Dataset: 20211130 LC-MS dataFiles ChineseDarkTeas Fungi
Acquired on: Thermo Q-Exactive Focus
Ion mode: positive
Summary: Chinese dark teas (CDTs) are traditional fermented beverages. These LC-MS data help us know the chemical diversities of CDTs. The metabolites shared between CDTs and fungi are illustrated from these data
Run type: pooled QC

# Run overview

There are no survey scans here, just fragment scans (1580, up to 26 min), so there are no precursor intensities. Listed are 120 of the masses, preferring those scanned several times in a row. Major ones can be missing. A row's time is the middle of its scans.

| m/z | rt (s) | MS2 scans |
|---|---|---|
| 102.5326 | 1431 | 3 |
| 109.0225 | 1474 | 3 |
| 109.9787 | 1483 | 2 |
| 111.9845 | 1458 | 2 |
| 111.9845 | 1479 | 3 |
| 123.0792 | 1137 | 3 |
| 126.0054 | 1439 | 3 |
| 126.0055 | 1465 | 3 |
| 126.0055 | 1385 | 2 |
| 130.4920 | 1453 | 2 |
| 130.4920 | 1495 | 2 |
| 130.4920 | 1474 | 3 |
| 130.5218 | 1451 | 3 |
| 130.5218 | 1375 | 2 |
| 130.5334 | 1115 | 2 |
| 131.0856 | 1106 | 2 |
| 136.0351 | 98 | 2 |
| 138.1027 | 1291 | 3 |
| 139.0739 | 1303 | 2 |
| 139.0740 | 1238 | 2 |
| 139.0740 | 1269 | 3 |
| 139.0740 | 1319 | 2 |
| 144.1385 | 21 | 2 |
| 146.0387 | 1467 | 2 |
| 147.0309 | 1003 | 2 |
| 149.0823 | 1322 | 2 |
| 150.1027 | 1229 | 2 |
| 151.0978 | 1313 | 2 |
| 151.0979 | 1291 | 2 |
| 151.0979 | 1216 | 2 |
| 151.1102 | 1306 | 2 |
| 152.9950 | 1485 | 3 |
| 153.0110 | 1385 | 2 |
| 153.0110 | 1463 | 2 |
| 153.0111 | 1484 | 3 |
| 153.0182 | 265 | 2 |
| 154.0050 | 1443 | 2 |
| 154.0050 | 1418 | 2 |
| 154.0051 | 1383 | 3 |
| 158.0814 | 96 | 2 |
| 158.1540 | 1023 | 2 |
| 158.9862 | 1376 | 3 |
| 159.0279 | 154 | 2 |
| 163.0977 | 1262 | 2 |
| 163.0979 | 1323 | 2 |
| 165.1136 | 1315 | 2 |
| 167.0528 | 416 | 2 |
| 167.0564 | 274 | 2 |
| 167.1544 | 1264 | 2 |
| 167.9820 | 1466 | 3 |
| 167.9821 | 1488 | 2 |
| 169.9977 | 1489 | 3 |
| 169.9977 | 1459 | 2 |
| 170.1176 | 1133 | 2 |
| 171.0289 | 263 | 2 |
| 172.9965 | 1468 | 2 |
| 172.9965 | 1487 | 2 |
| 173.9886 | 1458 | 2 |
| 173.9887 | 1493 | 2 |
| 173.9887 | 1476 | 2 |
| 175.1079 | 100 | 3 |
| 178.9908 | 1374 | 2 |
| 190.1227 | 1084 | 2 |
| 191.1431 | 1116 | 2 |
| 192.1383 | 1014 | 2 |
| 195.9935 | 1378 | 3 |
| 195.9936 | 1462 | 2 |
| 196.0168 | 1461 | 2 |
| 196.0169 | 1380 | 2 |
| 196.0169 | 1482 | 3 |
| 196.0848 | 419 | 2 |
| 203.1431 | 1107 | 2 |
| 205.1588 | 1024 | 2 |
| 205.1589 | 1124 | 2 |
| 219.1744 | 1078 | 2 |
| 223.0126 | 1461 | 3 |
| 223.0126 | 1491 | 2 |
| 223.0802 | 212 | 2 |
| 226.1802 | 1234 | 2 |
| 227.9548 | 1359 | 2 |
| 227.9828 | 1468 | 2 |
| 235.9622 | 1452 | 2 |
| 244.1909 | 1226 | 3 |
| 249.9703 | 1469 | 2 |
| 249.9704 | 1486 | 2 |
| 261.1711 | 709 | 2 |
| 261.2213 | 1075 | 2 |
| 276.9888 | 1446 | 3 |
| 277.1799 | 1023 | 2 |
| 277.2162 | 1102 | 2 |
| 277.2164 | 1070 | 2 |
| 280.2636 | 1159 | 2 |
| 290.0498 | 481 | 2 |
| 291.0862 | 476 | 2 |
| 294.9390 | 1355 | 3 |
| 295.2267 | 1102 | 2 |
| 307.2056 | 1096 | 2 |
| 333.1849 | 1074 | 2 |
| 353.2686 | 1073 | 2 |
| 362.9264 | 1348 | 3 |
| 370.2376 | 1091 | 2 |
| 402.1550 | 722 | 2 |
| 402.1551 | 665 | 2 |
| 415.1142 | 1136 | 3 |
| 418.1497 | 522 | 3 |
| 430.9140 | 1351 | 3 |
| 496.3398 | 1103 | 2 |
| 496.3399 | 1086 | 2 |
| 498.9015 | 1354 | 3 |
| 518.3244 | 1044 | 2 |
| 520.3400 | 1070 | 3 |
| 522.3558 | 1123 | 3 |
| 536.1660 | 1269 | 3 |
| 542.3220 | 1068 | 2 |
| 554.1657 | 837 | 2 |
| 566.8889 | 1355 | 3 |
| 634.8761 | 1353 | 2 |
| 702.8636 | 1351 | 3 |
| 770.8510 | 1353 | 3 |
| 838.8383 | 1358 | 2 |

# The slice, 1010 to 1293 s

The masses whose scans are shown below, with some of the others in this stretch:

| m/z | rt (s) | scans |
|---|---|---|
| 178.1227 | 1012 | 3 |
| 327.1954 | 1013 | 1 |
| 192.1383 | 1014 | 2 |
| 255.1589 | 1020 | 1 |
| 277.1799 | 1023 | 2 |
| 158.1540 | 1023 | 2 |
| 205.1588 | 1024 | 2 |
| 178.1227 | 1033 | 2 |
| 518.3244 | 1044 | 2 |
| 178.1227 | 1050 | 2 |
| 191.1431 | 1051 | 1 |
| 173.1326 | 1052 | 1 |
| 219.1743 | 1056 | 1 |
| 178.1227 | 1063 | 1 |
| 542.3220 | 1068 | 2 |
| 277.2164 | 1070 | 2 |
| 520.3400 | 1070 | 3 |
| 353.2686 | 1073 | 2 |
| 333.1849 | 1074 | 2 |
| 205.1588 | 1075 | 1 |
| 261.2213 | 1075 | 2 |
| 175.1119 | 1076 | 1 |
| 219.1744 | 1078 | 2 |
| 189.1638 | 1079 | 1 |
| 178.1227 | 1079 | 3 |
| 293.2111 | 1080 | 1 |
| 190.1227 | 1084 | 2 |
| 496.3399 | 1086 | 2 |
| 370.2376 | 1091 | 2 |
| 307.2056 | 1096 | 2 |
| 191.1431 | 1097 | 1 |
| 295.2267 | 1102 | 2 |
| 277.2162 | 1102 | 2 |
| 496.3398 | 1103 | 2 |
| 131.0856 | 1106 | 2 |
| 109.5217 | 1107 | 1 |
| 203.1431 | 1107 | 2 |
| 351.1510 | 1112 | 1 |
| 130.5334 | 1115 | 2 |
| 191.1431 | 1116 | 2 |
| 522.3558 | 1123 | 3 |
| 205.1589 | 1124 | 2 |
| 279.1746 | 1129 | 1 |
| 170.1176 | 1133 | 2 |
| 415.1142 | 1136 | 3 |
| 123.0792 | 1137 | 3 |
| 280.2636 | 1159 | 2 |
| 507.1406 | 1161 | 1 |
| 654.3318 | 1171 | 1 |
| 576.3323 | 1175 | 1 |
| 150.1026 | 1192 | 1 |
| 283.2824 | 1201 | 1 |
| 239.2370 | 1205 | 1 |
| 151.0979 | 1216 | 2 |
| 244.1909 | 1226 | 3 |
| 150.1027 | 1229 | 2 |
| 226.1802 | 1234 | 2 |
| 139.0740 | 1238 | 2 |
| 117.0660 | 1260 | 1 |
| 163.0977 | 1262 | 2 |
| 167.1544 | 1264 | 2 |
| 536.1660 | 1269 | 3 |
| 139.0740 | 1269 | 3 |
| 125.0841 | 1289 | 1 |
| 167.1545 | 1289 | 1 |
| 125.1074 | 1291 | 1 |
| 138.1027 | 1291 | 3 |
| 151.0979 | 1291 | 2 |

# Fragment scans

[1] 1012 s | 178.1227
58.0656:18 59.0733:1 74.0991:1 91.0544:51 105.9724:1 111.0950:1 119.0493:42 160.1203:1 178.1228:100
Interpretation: The ion is C11H16NO+. Confidence 1.00.
Fragment ions:
58.0656 C3H8N+
91.0544 C7H7+ loss of C4H9NO
119.0493 C8H7O+ loss of C3H9N
178.1228 C11H16NO+ precursor
Chance of each structure for C11H16NO [M]+:
(3-formylphenyl)methyl-trimethylazanium, C[N+](C)(C)Cc1cccc(C=O)c1 34%
(2-formylphenyl)methyl-trimethylazanium, C[N+](C)(C)Cc1ccccc1C=O 27%
trimethyl(phenacyl)azanium, C[N+](C)(C)CC(=O)c1ccccc1 16%
(4-formylphenyl)methyl-trimethylazanium, C[N+](C)(C)Cc1ccc(C=O)cc1 4%
other 19%

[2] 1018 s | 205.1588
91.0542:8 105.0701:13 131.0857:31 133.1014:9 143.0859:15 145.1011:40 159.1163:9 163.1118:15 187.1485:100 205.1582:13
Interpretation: The ion is C14H21O+. Confidence 1.00.
Fragment ions:
91.0542 C7H7+
105.0701 C8H9+
131.0857 C10H11+ loss of C4H10O
133.1014 C10H13+ loss of C4H8O
143.0859 C11H11+
145.1011 C11H13+ loss of C3H8O
159.1163 C12H15+ loss of C2H6O
163.1118 C11H15O+ loss of C3H6
187.1485 C14H19+ loss of H2O
205.1582 C14H21O+ precursor

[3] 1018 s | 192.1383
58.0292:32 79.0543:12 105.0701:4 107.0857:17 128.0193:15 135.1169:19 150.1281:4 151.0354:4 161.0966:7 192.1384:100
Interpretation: Ion C12H18NO+, likely [M+H]+ of C12H17NO; structure open. Confidence 0.97. Likely class: Benzene and substituted derivatives.
Fragment ions:
58.0292 C2H4NO+
79.0543 C6H7+
105.0701 C8H9+ loss of C4H9NO
107.0857 C8H11+ loss of C4H7NO
135.1169 C10H15+ loss of C2H3NO
150.1281 C10H16N+ loss of C2H2O
161.0966 C11H13O+ loss of CH5N
192.1384 C12H18NO+ precursor
Chance of each structure for C12H17NO [M+H]+:
3,4-diethyl-N-methylbenzamide, CCc1ccc(C(=O)NC)cc1CC 8%
3,5-diethyl-N-methylbenzamide, CCc1cc(CC)cc(C(=O)NC)c1 6%
other 86%

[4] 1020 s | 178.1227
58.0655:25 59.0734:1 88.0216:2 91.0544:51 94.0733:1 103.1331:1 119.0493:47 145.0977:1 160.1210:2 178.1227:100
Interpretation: The ion is C11H16NO+. Confidence 1.00.
Fragment ions:
58.0655 C3H8N+
91.0544 C7H7+ loss of C4H9NO
119.0493 C8H7O+ loss of C3H9N
178.1227 C11H16NO+ precursor
Chance of each structure for C11H16NO [M]+:
(3-formylphenyl)methyl-trimethylazanium, C[N+](C)(C)Cc1cccc(C=O)c1 34%
(2-formylphenyl)methyl-trimethylazanium, C[N+](C)(C)Cc1ccccc1C=O 27%
trimethyl(phenacyl)azanium, C[N+](C)(C)CC(=O)c1ccccc1 16%
(4-formylphenyl)methyl-trimethylazanium, C[N+](C)(C)Cc1ccc(C=O)cc1 4%
other 19%

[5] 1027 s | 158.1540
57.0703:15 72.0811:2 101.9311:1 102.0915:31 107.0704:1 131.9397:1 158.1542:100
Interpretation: Ion C9H20NO+, likely [M+H]+ of C9H19NO; structure open. Confidence 0.97.
Fragment ions:
57.0703 C4H9+
72.0811 C4H10N+ loss of C5H10O
102.0915 C5H12NO+ loss of C4H8
158.1542 C9H20NO+ precursor

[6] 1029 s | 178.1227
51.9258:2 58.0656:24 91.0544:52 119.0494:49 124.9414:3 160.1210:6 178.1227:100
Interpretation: The ion is C11H16NO+. Confidence 1.00.
Fragment ions:
58.0656 C3H8N+
91.0544 C7H7+ loss of C4H9NO
119.0494 C8H7O+ loss of C3H9N
178.1227 C11H16NO+ precursor
Chance of each structure for C11H16NO [M]+:
(3-formylphenyl)methyl-trimethylazanium, C[N+](C)(C)Cc1cccc(C=O)c1 34%
(2-formylphenyl)methyl-trimethylazanium, C[N+](C)(C)Cc1ccccc1C=O 27%
trimethyl(phenacyl)azanium, C[N+](C)(C)CC(=O)c1ccccc1 16%
(4-formylphenyl)methyl-trimethylazanium, C[N+](C)(C)Cc1ccc(C=O)cc1 4%
other 19%

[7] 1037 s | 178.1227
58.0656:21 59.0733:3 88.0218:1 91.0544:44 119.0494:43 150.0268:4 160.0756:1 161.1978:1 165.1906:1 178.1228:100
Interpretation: The ion is C11H16NO+. Confidence 1.00.
Fragment ions:
58.0656 C3H8N+
91.0544 C7H7+ loss of C4H9NO
119.0494 C8H7O+ loss of C3H9N
178.1228 C11H16NO+ precursor
Chance of each structure for C11H16NO [M]+:
(3-formylphenyl)methyl-trimethylazanium, C[N+](C)(C)Cc1cccc(C=O)c1 34%
(2-formylphenyl)methyl-trimethylazanium, C[N+](C)(C)Cc1ccccc1C=O 27%
trimethyl(phenacyl)azanium, C[N+](C)(C)CC(=O)c1ccccc1 16%
(4-formylphenyl)methyl-trimethylazanium, C[N+](C)(C)Cc1ccc(C=O)cc1 4%
other 19%

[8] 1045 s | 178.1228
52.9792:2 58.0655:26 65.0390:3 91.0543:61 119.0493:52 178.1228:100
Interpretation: Ion C11H16NO+, likely [M+H]+ of C11H15NO; structure open. Confidence 0.96. Likely class: Benzene and substituted derivatives.
Fragment ions:
58.0655 C3H8N+
65.0390 C5H5+
91.0543 C7H7+ loss of C4H9NO
119.0493 C8H7O+ loss of C3H9N
178.1228 C11H16NO+ precursor

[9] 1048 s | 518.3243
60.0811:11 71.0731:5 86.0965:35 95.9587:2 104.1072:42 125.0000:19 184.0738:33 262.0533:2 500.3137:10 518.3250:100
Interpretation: lysophosphatidylcholine; LPC 18:3; C26H48NO7P; [M+H]+.
Fragment ions:
60.0811 C3H10N+
86.0965 C5H12N+
104.1072 C5H14NO+
125.0000 C2H6O4P+
184.0738 C5H15NO4P+
500.3137 C26H47NO6P+ loss of H2O
518.3250 C26H49NO7P+ precursor

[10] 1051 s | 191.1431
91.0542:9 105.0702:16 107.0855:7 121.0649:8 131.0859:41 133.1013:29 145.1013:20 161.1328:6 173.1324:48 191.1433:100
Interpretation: The ion is C13H19O+. Confidence 1.00.
Fragment ions:
91.0542 C7H7+
105.0702 C8H9+ loss of C5H10O
107.0855 C8H11+ loss of C5H8O
121.0649 C8H9O+ loss of C5H10
131.0859 C10H11+ loss of C3H8O
133.1013 C10H13+ loss of C3H6O
145.1013 C11H13+ loss of C2H6O
161.1328 C12H17+ loss of CH2O
173.1324 C13H17+ loss of H2O
191.1433 C13H19O+ precursor

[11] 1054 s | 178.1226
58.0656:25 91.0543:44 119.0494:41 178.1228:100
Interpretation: The ion is C11H16NO+. Confidence 1.00. Likely class: Benzene and substituted derivatives.
Fragment ions:
58.0656 C3H8N+
91.0543 C7H7+ loss of C4H9NO
119.0494 C8H7O+ loss of C3H9N
178.1228 C11H16NO+ precursor
Chance of each structure for C11H16NO [M]+:
(3-formylphenyl)methyl-trimethylazanium, C[N+](C)(C)Cc1cccc(C=O)c1 34%
(2-formylphenyl)methyl-trimethylazanium, C[N+](C)(C)Cc1ccccc1C=O 27%
trimethyl(phenacyl)azanium, C[N+](C)(C)CC(=O)c1ccccc1 16%
(4-formylphenyl)methyl-trimethylazanium, C[N+](C)(C)Cc1ccc(C=O)cc1 4%
other 19%

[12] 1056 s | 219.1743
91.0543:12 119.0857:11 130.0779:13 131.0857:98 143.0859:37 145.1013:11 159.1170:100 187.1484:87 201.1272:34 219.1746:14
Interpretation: The ion is C15H23O+. Confidence 1.00.
Fragment ions:
91.0543 C7H7+
119.0857 C9H11+
130.0779 C10H10+•
131.0857 C10H11+ loss of C5H12O
145.1013 C11H13+ loss of C4H10O
159.1170 C12H15+ loss of C3H8O
187.1484 C14H19+ loss of CH4O
219.1746 C15H23O+ precursor

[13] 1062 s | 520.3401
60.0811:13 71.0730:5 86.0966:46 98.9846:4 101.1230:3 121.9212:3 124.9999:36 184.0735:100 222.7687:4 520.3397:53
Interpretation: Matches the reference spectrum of LPC 18:2: C26H50NO7P, ion [M+H]+. (lysophosphatidylcholine).
Fragment ions:
86.0966 C5H12N+
98.9846 H4O4P+
124.9999 C2H6O4P+
184.0735 C5H15NO4P+
520.3397 C26H51NO7P+ precursor

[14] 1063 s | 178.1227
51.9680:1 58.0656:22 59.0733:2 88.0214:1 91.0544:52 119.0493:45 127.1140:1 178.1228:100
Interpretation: The ion is C11H16NO+. Confidence 1.00. Likely class: Benzene and substituted derivatives.
Fragment ions:
58.0656 C3H8N+
91.0544 C7H7+ loss of C4H9NO
119.0493 C8H7O+ loss of C3H9N
178.1228 C11H16NO+ precursor
Chance of each structure for C11H16NO [M]+:
(3-formylphenyl)methyl-trimethylazanium, C[N+](C)(C)Cc1cccc(C=O)c1 34%
(2-formylphenyl)methyl-trimethylazanium, C[N+](C)(C)Cc1ccccc1C=O 27%
trimethyl(phenacyl)azanium, C[N+](C)(C)CC(=O)c1ccccc1 16%
(4-formylphenyl)methyl-trimethylazanium, C[N+](C)(C)Cc1ccc(C=O)cc1 4%
other 19%

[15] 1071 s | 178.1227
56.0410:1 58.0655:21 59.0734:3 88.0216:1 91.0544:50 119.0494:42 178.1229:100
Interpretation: The ion is C11H16NO+. Confidence 1.00. Likely class: Benzene and substituted derivatives.
Fragment ions:
58.0655 C3H8N+
91.0544 C7H7+ loss of C4H9NO
119.0494 C8H7O+ loss of C3H9N
178.1229 C11H16NO+ precursor
Chance of each structure for C11H16NO [M]+:
(3-formylphenyl)methyl-trimethylazanium, C[N+](C)(C)Cc1cccc(C=O)c1 34%
(2-formylphenyl)methyl-trimethylazanium, C[N+](C)(C)Cc1ccccc1C=O 27%
trimethyl(phenacyl)azanium, C[N+](C)(C)CC(=O)c1ccccc1 16%
(4-formylphenyl)methyl-trimethylazanium, C[N+](C)(C)Cc1ccc(C=O)cc1 4%
other 19%

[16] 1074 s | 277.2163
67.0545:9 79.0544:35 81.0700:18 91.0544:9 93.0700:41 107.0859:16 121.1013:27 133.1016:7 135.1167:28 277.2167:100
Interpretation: The ion is C18H29O2+. Confidence 1.00. Likely class: Fatty Acyls.
Fragment ions:
67.0545 C5H7+
79.0544 C6H7+
81.0700 C6H9+
91.0544 C7H7+
93.0700 C7H9+
107.0859 C8H11+
121.1013 C9H13+
133.1016 C10H13+
135.1167 C10H15+
277.2167 C18H29O2+ precursor

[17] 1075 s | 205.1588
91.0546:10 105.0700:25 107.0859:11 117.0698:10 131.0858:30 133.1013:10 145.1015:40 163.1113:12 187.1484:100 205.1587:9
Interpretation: The ion is C14H21O+. Confidence 1.00.
Fragment ions:
91.0546 C7H7+
105.0700 C8H9+
107.0859 C8H11+ loss of C6H10O
117.0698 C9H9+ loss of C5H12O
131.0858 C10H11+ loss of C4H10O
133.1013 C10H13+ loss of C4H8O
145.1015 C11H13+ loss of C3H8O
163.1113 C11H15O+ loss of C3H6
187.1484 C14H19+ loss of H2O
205.1587 C14H21O+ precursor

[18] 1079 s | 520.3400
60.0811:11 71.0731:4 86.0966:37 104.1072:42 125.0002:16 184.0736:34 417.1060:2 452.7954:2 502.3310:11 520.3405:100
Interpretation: Level 3: LPC 18:2 | C26H50NO7P | [M+H]+.
Fragment ions:
60.0811 C3H10N+
86.0966 C5H12N+
104.1072 C5H14NO+
125.0002 C2H6O4P+
184.0736 C5H15NO4P+
502.3310 C26H49NO6P+ loss of H2O
520.3405 C26H51NO7P+ precursor

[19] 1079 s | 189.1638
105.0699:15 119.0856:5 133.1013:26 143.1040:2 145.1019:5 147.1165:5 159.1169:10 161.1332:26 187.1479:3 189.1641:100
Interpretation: The ion is C14H21+. Confidence 1.00.
Fragment ions:
105.0699 C8H9+ loss of C6H12
119.0856 C9H11+ loss of C5H10
133.1013 C10H13+ loss of C4H8
145.1019 C11H13+ loss of C3H8
147.1165 C11H15+ loss of C3H6
159.1169 C12H15+ loss of C2H6
161.1332 C12H17+ loss of C2H4
189.1641 C14H21+ precursor

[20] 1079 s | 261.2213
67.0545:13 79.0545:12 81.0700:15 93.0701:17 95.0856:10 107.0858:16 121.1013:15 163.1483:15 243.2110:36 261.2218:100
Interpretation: The ion is C18H29O+. Confidence 1.00.
Fragment ions:
67.0545 C5H7+
79.0545 C6H7+
81.0700 C6H9+
93.0701 C7H9+
95.0856 C7H11+
107.0858 C8H11+
121.1013 C9H13+
163.1483 C12H19+ loss of C6H10O
243.2110 C18H27+ loss of H2O
261.2218 C18H29O+ precursor

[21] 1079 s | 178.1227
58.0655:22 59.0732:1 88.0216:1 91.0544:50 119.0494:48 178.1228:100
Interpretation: The ion is C11H16NO+. Confidence 1.00. Likely class: Benzene and substituted derivatives.
Fragment ions:
58.0655 C3H8N+
91.0544 C7H7+ loss of C4H9NO
119.0494 C8H7O+ loss of C3H9N
178.1228 C11H16NO+ precursor
Chance of each structure for C11H16NO [M]+:
(3-formylphenyl)methyl-trimethylazanium, C[N+](C)(C)Cc1cccc(C=O)c1 34%
(2-formylphenyl)methyl-trimethylazanium, C[N+](C)(C)Cc1ccccc1C=O 27%
trimethyl(phenacyl)azanium, C[N+](C)(C)CC(=O)c1ccccc1 16%
(4-formylphenyl)methyl-trimethylazanium, C[N+](C)(C)Cc1ccc(C=O)cc1 4%
other 19%

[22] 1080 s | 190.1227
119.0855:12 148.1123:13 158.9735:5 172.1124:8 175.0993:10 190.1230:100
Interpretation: Ion C12H16NO+, likely [M+H]+ of C12H15NO; structure open. Confidence 0.91.
Fragment ions:
119.0855 C9H11+ loss of C3H5NO
148.1123 C10H14N+ loss of C2H2O
172.1124 C12H14N+ loss of H2O
175.0993 C11H13NO+•
190.1230 C12H16NO+ precursor
Chance of each structure for C12H15NO [M+H]+:
4-[4-(dimethylamino)phenyl]but-3-en-2-one, CC(=O)C=Cc1ccc(N(C)C)cc1 7%
CC1=C2CCCCC2(C#N)CCC1=O 6%
other 87%

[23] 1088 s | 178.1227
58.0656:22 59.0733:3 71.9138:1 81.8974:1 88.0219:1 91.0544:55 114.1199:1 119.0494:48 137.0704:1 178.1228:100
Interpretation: The ion is C11H16NO+. Confidence 1.00.
Fragment ions:
58.0656 C3H8N+
91.0544 C7H7+ loss of C4H9NO
119.0494 C8H7O+ loss of C3H9N
178.1228 C11H16NO+ precursor
Chance of each structure for C11H16NO [M]+:
(3-formylphenyl)methyl-trimethylazanium, C[N+](C)(C)Cc1cccc(C=O)c1 34%
(2-formylphenyl)methyl-trimethylazanium, C[N+](C)(C)Cc1ccccc1C=O 27%
trimethyl(phenacyl)azanium, C[N+](C)(C)CC(=O)c1ccccc1 16%
(4-formylphenyl)methyl-trimethylazanium, C[N+](C)(C)Cc1ccc(C=O)cc1 4%
other 19%

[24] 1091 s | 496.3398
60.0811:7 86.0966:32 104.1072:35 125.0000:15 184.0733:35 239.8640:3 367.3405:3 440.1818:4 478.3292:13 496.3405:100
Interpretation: Level 3: LPC 16:0 | C24H50NO7P | [M+H]+.
Fragment ions:
60.0811 C3H10N+
86.0966 C5H12N+
104.1072 C5H14NO+
125.0000 C2H6O4P+
184.0733 C5H15NO4P+
478.3292 C24H49NO6P+ loss of H2O
496.3405 C24H51NO7P+ precursor

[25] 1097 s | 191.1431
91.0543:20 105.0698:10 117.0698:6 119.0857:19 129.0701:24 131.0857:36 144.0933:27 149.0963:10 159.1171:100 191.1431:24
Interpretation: The ion is C13H19O+. Confidence 1.00. Likely class: Benzene and substituted derivatives.
Fragment ions:
91.0543 C7H7+
105.0698 C8H9+ loss of C5H10O
117.0698 C9H9+ loss of C4H10O
119.0857 C9H11+ loss of C4H8O
129.0701 C10H9+
131.0857 C10H11+ loss of C3H8O
144.0933 C11H12+•
149.0963 C10H13O+ loss of C3H6
159.1171 C12H15+ loss of CH4O
191.1431 C13H19O+ precursor

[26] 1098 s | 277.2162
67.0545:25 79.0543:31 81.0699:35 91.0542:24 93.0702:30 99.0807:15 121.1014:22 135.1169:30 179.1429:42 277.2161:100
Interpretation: The ion is C18H29O2+. Confidence 1.00.
Fragment ions:
67.0545 C5H7+
79.0543 C6H7+
81.0699 C6H9+
91.0542 C7H7+
93.0702 C7H9+
99.0807 C6H11O+
121.1014 C9H13+
135.1169 C10H15+
179.1429 C12H19O+ loss of C6H10O
277.2161 C18H29O2+ precursor

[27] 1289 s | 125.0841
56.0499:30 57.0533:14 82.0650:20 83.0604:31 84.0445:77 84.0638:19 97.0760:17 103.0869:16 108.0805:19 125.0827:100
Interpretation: Fragments with one fitting formula: 108.0805 C7H10N+, 84.0445 C4H6NO+, 83.0604 C4H7N2+, 82.0650 C5H8N+, 56.0499 C3H6N+. No confident formula. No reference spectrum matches.

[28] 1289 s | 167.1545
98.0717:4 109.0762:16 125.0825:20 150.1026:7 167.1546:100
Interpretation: Best ion formula, uncertain: C10H19N2+.

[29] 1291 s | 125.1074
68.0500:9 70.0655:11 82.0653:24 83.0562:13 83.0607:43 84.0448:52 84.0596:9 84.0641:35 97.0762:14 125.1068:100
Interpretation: The ion is C7H13N2+. Confidence 0.99.
Fragment ions:
68.0500 C4H6N+ loss of C3H7N
70.0655 C4H8N+ loss of C3H5N
82.0653 C5H8N+ loss of C2H5N
83.0607 C4H7N2+ loss of C3H6
97.0762 C5H9N2+ loss of C2H4
125.1068 C7H13N2+ precursor

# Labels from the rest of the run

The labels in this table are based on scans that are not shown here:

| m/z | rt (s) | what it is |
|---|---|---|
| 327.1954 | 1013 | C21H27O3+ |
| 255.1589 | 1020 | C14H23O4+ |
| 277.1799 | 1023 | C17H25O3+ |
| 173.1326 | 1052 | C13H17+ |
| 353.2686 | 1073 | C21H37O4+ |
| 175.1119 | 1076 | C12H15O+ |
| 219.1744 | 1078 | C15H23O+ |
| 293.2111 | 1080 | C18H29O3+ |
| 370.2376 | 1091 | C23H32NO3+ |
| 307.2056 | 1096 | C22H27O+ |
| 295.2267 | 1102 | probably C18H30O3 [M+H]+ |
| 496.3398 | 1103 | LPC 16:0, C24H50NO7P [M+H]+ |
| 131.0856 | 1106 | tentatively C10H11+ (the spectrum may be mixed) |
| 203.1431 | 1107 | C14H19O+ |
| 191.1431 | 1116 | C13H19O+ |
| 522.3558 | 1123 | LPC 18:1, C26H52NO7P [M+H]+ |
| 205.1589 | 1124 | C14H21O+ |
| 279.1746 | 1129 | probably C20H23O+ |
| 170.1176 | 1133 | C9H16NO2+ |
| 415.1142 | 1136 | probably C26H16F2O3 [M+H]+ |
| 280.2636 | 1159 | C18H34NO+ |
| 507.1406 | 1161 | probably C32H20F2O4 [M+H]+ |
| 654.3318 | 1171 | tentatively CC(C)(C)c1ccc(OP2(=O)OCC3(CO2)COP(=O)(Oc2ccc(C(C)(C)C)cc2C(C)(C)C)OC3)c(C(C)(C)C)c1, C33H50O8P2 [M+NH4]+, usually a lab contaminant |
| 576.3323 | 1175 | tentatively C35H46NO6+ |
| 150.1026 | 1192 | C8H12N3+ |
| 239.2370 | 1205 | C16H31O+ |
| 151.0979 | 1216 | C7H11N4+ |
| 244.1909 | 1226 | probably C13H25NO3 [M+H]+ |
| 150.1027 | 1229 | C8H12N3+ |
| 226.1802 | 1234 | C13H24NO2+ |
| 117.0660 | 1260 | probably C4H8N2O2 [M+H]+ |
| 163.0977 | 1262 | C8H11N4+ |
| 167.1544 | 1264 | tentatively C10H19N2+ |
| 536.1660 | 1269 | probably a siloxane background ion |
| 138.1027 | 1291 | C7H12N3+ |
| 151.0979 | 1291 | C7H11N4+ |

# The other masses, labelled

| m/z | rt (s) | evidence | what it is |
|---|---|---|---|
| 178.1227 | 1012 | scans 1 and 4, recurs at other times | C11H16NO+ (perhaps background, or a peak's tail) |
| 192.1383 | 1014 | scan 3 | probably C12H17NO [M+H]+ |
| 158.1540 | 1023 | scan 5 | probably C9H19NO [M+H]+ |
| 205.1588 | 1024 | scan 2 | C14H21O+ |
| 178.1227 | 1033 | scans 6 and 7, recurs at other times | C11H16NO+ (perhaps background, or a peak's tail) |
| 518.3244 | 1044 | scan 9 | LPC 18:3, C26H48NO7P [M+H]+ |
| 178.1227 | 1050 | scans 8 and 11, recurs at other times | probably C11H15NO [M+H]+ (perhaps background, or a peak's tail) |
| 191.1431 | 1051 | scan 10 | C13H19O+ |
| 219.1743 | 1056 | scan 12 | C15H23O+ |
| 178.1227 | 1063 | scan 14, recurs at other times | C11H16NO+ (perhaps background, or a peak's tail) |
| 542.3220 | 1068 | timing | probably [M+Na]+ of the molecule that gives 520.3400 (putatively LPC 18:2) |
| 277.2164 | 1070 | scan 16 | C18H29O2+ |
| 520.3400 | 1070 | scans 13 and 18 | putatively LPC 18:2, C26H50NO7P [M+H]+ |
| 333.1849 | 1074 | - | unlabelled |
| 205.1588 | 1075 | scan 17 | C14H21O+ |
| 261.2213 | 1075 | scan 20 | C18H29O+ |
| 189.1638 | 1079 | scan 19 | C14H21+ |
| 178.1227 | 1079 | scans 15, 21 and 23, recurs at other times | C11H16NO+ (perhaps background, or a peak's tail) |
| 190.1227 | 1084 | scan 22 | probably C12H15NO [M+H]+ |
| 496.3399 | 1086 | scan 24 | LPC 16:0, C24H50NO7P [M+H]+ |
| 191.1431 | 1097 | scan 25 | C13H19O+ |
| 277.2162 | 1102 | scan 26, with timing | probably [M+H-H2O]+ of the molecule that gives 295.2267 (C18H30O3) |
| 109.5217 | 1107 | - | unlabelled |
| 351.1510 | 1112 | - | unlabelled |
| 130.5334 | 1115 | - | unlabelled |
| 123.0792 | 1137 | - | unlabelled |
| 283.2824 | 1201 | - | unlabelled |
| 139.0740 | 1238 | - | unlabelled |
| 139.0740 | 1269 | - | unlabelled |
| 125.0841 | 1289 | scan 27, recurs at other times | unlabelled (perhaps background, or a peak's tail) |
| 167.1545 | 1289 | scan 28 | tentatively C10H19N2+ |
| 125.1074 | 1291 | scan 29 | C7H13N2+ |

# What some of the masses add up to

- At 1070 s, 2 masses probably come from one molecule, putatively LPC 18:2 (C26H50NO7P): 520.3400 [M+H]+ and 542.3220 [M+Na]+.
- At 1102 s, 2 masses probably come from one molecule, C18H30O3: 295.2267 [M+H]+ and 277.2162 [M+H-H2O]+.